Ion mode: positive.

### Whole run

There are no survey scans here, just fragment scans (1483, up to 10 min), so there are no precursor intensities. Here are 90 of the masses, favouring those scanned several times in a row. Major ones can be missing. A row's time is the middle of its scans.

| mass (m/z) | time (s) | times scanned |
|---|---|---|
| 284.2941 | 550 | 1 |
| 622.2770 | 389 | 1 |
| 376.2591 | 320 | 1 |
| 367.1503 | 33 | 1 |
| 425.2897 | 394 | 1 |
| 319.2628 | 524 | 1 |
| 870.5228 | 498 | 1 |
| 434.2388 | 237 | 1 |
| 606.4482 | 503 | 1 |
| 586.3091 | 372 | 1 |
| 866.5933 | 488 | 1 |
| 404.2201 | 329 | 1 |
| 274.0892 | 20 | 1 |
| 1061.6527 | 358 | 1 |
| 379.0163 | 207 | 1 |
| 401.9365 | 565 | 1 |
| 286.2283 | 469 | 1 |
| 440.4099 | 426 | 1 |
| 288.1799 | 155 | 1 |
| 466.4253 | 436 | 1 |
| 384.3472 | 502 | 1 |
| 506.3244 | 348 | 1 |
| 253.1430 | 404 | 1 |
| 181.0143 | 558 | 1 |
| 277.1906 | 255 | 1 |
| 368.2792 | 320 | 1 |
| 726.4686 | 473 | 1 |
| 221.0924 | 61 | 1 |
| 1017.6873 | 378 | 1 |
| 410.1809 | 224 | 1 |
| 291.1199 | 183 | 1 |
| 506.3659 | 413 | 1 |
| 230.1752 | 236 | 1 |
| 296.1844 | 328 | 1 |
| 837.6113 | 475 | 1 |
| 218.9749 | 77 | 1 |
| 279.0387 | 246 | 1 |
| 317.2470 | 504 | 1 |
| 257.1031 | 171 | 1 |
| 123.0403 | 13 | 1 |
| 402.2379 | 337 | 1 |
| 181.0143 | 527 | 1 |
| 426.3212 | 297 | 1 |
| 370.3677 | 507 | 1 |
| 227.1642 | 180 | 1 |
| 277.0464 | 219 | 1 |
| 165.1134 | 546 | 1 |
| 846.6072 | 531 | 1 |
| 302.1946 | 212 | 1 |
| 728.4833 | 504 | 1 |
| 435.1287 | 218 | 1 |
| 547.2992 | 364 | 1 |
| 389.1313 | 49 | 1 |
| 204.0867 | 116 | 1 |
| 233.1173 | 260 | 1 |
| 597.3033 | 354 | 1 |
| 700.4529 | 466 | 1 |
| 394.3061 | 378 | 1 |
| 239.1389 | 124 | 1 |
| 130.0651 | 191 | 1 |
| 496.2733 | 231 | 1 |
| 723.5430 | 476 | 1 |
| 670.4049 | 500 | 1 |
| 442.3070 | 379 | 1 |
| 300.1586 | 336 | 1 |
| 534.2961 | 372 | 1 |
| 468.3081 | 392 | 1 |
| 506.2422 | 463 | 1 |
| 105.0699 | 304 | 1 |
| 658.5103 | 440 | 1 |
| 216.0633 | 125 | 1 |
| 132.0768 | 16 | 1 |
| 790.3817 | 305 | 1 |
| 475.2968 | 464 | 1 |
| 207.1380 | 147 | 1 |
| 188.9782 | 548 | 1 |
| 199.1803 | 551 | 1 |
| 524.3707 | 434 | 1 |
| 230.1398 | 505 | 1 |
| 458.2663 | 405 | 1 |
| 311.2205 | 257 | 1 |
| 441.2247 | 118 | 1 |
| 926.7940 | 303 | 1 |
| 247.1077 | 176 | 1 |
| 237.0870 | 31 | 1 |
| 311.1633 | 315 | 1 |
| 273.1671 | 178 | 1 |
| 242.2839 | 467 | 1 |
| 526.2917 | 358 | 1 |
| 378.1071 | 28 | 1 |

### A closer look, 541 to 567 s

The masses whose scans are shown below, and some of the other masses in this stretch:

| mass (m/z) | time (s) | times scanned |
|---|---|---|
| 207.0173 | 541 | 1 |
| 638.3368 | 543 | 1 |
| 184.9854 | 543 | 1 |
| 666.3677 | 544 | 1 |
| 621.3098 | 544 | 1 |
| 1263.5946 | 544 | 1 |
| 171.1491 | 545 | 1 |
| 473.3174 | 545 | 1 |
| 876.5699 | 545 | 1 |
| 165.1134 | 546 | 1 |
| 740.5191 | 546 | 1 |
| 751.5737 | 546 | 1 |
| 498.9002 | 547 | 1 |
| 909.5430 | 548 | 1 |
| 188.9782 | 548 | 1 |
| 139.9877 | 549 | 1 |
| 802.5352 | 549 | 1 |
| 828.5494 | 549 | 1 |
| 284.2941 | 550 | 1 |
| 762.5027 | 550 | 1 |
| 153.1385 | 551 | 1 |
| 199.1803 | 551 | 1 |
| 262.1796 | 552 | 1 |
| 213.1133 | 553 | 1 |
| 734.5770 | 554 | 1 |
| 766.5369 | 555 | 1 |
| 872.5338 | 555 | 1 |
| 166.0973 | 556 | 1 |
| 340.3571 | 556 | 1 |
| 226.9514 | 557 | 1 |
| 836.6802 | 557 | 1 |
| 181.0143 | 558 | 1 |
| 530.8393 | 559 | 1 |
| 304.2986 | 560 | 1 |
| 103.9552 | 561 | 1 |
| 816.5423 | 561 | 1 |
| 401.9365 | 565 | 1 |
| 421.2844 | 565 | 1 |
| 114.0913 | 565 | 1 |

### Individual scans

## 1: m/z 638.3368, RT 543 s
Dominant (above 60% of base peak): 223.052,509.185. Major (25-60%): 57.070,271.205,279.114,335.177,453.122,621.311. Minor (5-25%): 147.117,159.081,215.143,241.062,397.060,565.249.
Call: [M+NH4]+ of C33H50O7P2; best candidate, uncertain: CC(C)(C)c1ccc(OP2OCC3(CO2)COP(=O)(Oc2ccc(C(C)(C)C)cc2C(C)(C)C)OC3)c(C(C)(C)C)c1. Estimated probability 0.55.
Chance of each structure for C33H50O7P2 [M+NH4]+:
- CC(C)(C)c1ccc(OP2OCC3(CO2)COP(=O)(Oc2ccc(C(C)(C)C)cc2C(C)(C)C)OC3)c(C(C)(C)C)c1, p=0.55
- other, p=0.45
Annotated peaks:
- 57.070 C4H9+
- 147.117 C11H15+
- 159.081 C11H11O+
- 215.143 C15H19O+
- 223.052 C11H12O3P+
- 241.062 C11H14O4P+
- 271.205 C19H27O+
- 279.114 C15H20O3P+
- 335.177 C19H28O3P+
- 397.060 C17H19O7P2+
- 453.122 C21H27O7P2+
- 509.185 C25H35O7P2+
- 565.249 C29H43O7P2+
- 621.311 C33H51O7P2+

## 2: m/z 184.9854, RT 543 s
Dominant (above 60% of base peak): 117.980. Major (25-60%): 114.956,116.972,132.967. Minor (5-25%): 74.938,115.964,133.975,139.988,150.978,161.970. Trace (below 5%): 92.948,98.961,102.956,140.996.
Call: Reads as inorganic or metal-containing ion. Estimated probability 0.80.

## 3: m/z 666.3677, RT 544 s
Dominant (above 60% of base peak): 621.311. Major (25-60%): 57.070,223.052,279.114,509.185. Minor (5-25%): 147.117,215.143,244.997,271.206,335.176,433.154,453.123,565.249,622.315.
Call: Precursor loses C2H7N to 621.311. By mass alone: 147.117 C11H15+, 57.070 C4H9+.

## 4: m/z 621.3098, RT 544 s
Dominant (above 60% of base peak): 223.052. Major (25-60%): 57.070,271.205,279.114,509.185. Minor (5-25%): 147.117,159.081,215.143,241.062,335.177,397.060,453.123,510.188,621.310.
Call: Elutes with scan 1, and together they fit one molecule, C33H50O7P2, as [M+NH4]+ there and [M+H]+ here. So this ion is probably C33H51O7P2+.
Annotated peaks:
- 57.070 C4H9+
- 147.117 C11H15+
- 159.081 C11H11O+
- 215.143 C15H19O+
- 223.052 C11H12O3P+
- 241.062 C11H14O4P+
- 271.205 C19H27O+
- 279.114 C15H20O3P+
- 335.177 C19H28O3P+
- 453.123 C21H27O7P2+
- 509.185 C25H35O7P2+
- 621.310 C33H51O7P2+ (precursor)

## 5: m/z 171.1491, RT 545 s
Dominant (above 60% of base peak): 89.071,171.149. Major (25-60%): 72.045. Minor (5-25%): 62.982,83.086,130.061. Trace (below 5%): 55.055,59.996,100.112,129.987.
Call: C9H19N2O+; most likely C9H18N2O as [M+H]+. No structure assigned. Estimated probability 0.94.
Annotated peaks:
- 55.055 C4H7+
- 72.045 C3H6NO+
- 83.086 C6H11+
- 89.071 C3H9N2O+
- 171.149 C9H19N2O+ (precursor)

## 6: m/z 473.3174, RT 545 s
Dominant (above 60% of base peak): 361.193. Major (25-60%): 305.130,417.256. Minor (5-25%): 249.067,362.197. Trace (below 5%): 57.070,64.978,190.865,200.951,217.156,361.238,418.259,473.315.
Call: C29H46O3P+; most likely C29H45O3P as [M+H]+. No structure assigned. Estimated probability 0.93. Likely class: Benzene and substituted derivatives.
Chance of each structure for C29H45O3P [M+H]+:
- CC(C)(C)c1ccc(OP(C)(=O)Oc2ccc(C(C)(C)C)cc2C(C)(C)C)c(C(C)(C)C)c1, p=0.25
- bis(2,4-ditert-butylphenyl) methyl phosphite, COP(Oc1ccc(C(C)(C)C)cc1C(C)(C)C)Oc1ccc(C(C)(C)C)cc1C(C)(C)C, p=0.14
- Cc1cc(C(C)(C)C)c(OP(O)Oc2ccc(C(C)(C)C)cc2C(C)(C)C)c(C(C)(C)C)c1, p=0.11
- other, p=0.50
Annotated peaks:
- 249.067 C13H14O3P+
- 305.130 C17H22O3P+
- 361.193 C21H30O3P+
- 417.256 C25H38O3P+
- 473.315 C29H46O3P+ (precursor)

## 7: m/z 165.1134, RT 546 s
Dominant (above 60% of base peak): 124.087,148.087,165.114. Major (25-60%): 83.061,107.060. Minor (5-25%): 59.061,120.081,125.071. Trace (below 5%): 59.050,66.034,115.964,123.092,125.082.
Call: Ion formula C8H13N4+; adduct and structure open. Estimated probability 1.00.
Annotated peaks:
- 59.061 C2H7N2+
- 83.061 C4H7N2+
- 107.060 C6H7N2+
- 124.087 C6H10N3+
- 148.087 C8H10N3+
- 165.114 C8H13N4+ (precursor)

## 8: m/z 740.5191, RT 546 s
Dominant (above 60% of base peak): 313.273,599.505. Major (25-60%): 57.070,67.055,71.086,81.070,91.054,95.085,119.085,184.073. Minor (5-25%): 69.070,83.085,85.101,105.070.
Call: Ion formula C41H75NO8P+; adduct and structure open. Estimated probability 1.00. Likely class: Glycerophospholipids.
Annotated peaks:
- 57.070 C4H9+
- 67.055 C5H7+
- 69.070 C5H9+
- 71.086 C5H11+
- 81.070 C6H9+
- 83.085 C6H11+
- 85.101 C6H13+
- 91.054 C7H7+
- 95.085 C7H11+
- 105.070 C8H9+
- 119.085 C9H11+
- 184.073 C5H15NO4P+
- 313.273 C19H37O3+
- 599.505 C39H67O4+

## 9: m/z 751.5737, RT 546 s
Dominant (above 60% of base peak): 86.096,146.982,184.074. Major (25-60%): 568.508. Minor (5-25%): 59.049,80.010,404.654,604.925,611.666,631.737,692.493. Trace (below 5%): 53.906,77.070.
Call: Ion formula C41H81N2NaO6P+; adduct and structure open. Estimated probability 0.99. Likely class: Sphingolipids.
Annotated peaks:
- 59.049 C3H7O+
- 80.010 C2H3NNaO+
- 86.096 C5H12N+
- 146.982 C2H5NaO4P+

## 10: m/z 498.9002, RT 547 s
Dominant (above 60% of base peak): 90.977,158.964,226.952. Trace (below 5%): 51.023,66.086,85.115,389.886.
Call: Reads as salt cluster ion. Estimated probability 0.96.

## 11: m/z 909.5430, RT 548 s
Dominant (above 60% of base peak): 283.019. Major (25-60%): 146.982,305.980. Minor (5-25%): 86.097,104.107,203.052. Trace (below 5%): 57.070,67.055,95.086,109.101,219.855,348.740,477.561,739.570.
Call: By mass alone: 104.107 C5H14NO+, 86.097 C5H12N+.

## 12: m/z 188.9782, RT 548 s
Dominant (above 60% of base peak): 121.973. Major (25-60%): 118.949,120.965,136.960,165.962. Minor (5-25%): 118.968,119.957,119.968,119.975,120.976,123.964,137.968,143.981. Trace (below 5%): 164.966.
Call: Reads as inorganic or metal-containing ion. Estimated probability 0.80.

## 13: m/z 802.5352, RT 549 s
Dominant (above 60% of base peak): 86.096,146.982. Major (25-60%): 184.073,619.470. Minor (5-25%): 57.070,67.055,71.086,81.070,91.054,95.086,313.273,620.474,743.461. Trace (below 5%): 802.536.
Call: Ion formula C44H78NNaO8P+; adduct and structure open. Estimated probability 0.97. Likely class: Glycerophospholipids.
Annotated peaks:
- 57.070 C4H9+
- 67.055 C5H7+
- 71.086 C5H11+
- 81.070 C6H9+
- 86.096 C5H12N+
- 91.054 C7H7+
- 95.086 C7H11+
- 146.982 C2H5NaO4P+
- 313.273 C19H37O3+
- 743.461 C41H69NaO8P+
- 802.536 C44H78NNaO8P+ (precursor)

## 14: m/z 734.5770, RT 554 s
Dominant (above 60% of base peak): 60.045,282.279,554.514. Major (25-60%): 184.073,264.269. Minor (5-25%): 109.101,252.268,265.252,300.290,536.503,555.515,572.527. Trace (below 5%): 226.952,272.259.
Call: Tentative: HexCer 34:0;O4 (C40H79NO10, [M+H]+). Only the total of carbons and double bonds is known. Belongs to hexosylceramide.
Annotated peaks:
- 264.269 C18H34N+
- 265.252 C18H33O+
- 272.259 C16H34NO2+
- 282.279 C18H36NO+
- 300.290 C18H38NO2+
- 536.503 C34H66NO3+
- 554.514 C34H68NO4+
- 572.527 C34H70NO5+

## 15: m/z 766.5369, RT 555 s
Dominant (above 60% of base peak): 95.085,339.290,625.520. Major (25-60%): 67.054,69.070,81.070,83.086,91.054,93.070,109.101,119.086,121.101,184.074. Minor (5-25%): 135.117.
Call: Ion formula C43H77NO8P+; adduct and structure open. Estimated probability 0.99. Likely class: Glycerophospholipids.
Annotated peaks:
- 67.054 C5H7+
- 69.070 C5H9+
- 81.070 C6H9+
- 83.086 C6H11+
- 91.054 C7H7+
- 93.070 C7H9+
- 95.085 C7H11+
- 109.101 C8H13+
- 119.086 C9H11+
- 121.101 C9H13+
- 135.117 C10H15+
- 184.074 C5H15NO4P+
- 339.290 C21H39O3+
- 625.520 C41H69O4+

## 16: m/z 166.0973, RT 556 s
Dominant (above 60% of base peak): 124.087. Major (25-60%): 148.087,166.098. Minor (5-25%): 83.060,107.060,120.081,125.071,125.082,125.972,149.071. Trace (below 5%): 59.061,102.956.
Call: C8H12N3O+; most likely C8H11N3O as [M+H]+. No structure assigned. Estimated probability 0.97.
Annotated peaks:
- 83.060 C4H7N2+
- 107.060 C6H7N2+
- 124.087 C6H10N3+
- 125.071 C6H9N2O+
- 148.087 C8H10N3+
- 149.071 C8H9N2O+
- 166.098 C8H12N3O+ (precursor)

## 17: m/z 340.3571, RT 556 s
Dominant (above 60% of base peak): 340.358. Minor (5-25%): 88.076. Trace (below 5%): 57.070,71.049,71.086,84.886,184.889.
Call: C22H46NO+; most likely C22H45NO as [M+H]+. No structure assigned. Estimated probability 0.99.
Chance of each structure for C22H45NO [M+H]+:
- N-octadecylbutanamide, CCCCCCCCCCCCCCCCCCNC(=O)CCC, p=0.47
- 2-methyl-N-octadecylpropanamide, CCCCCCCCCCCCCCCCCCNC(=O)C(C)C, p=0.04
- other, p=0.49
Annotated peaks:
- 57.070 C4H9+
- 71.049 C4H7O+
- 71.086 C5H11+
- 88.076 C4H10NO+
- 340.358 C22H46NO+ (precursor)

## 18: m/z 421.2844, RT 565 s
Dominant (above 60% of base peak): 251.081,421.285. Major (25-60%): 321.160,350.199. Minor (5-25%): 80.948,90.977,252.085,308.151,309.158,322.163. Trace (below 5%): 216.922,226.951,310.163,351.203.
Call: Ranked ion formulas (unconfirmed): C27H37N2O2+ 0.44.

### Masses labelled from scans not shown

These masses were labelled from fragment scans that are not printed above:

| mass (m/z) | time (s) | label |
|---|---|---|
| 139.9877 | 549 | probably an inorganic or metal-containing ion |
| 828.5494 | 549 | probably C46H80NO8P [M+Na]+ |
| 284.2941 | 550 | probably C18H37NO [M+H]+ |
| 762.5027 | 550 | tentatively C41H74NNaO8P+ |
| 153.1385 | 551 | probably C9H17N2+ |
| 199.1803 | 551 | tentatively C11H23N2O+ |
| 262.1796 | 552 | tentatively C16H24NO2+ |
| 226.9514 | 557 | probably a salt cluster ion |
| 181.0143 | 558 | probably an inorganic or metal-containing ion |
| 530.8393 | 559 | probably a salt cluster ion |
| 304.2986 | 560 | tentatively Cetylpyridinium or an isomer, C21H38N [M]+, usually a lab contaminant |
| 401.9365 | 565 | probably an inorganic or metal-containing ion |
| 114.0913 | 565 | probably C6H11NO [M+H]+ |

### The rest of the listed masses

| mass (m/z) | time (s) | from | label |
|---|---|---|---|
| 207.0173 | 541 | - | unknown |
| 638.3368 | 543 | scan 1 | tentatively CC(C)(C)c1ccc(OP2OCC3(CO2)COP(=O)(Oc2ccc(C(C)(C)C)cc2C(C)(C)C)OC3)c(C(C)(C)C)c1, C33H50O7P2 [M+NH4]+, usually a lab contaminant |
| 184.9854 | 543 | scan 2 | probably an inorganic or metal-containing ion |
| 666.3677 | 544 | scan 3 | unknown |
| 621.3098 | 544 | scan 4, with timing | probably [M+H]+ of the molecule that gives 638.3368 (C33H50O7P2), usually a lab contaminant |
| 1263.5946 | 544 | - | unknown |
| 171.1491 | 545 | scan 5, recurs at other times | probably C9H18N2O [M+H]+ (perhaps background, or a peak's tail) |
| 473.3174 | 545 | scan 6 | probably C29H45O3P [M+H]+ |
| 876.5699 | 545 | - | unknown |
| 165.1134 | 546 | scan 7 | C8H13N4+ |
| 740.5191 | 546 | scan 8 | C41H75NO8P+ |
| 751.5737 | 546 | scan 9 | C41H81N2NaO6P+ |
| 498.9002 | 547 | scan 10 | probably a salt cluster ion |
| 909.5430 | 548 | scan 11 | unknown |
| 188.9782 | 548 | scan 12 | probably an inorganic or metal-containing ion |
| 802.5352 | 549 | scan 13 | C44H78NNaO8P+ |
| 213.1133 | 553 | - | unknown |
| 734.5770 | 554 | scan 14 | tentatively HexCer 34:0;O4 or an isomer, C40H79NO10 [M+H]+ |
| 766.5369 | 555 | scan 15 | C43H77NO8P+ |
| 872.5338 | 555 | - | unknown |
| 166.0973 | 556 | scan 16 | probably C8H11N3O [M+H]+ |
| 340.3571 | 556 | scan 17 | probably C22H45NO [M+H]+ |
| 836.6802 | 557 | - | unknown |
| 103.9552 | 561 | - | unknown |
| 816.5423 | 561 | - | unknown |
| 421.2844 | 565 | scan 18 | unknown |

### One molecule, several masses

- At 543 s, 2 masses probably come from one molecule, tentatively CC(C)(C)c1ccc(OP2OCC3(CO2)COP(=O)(Oc2ccc(C(C)(C)C)cc2C(C)(C)C)OC3)c(C(C)(C)C)c1 (C33H50O7P2), usually a lab contaminant: 638.3368 [M+NH4]+ and 621.3098 [M+H]+.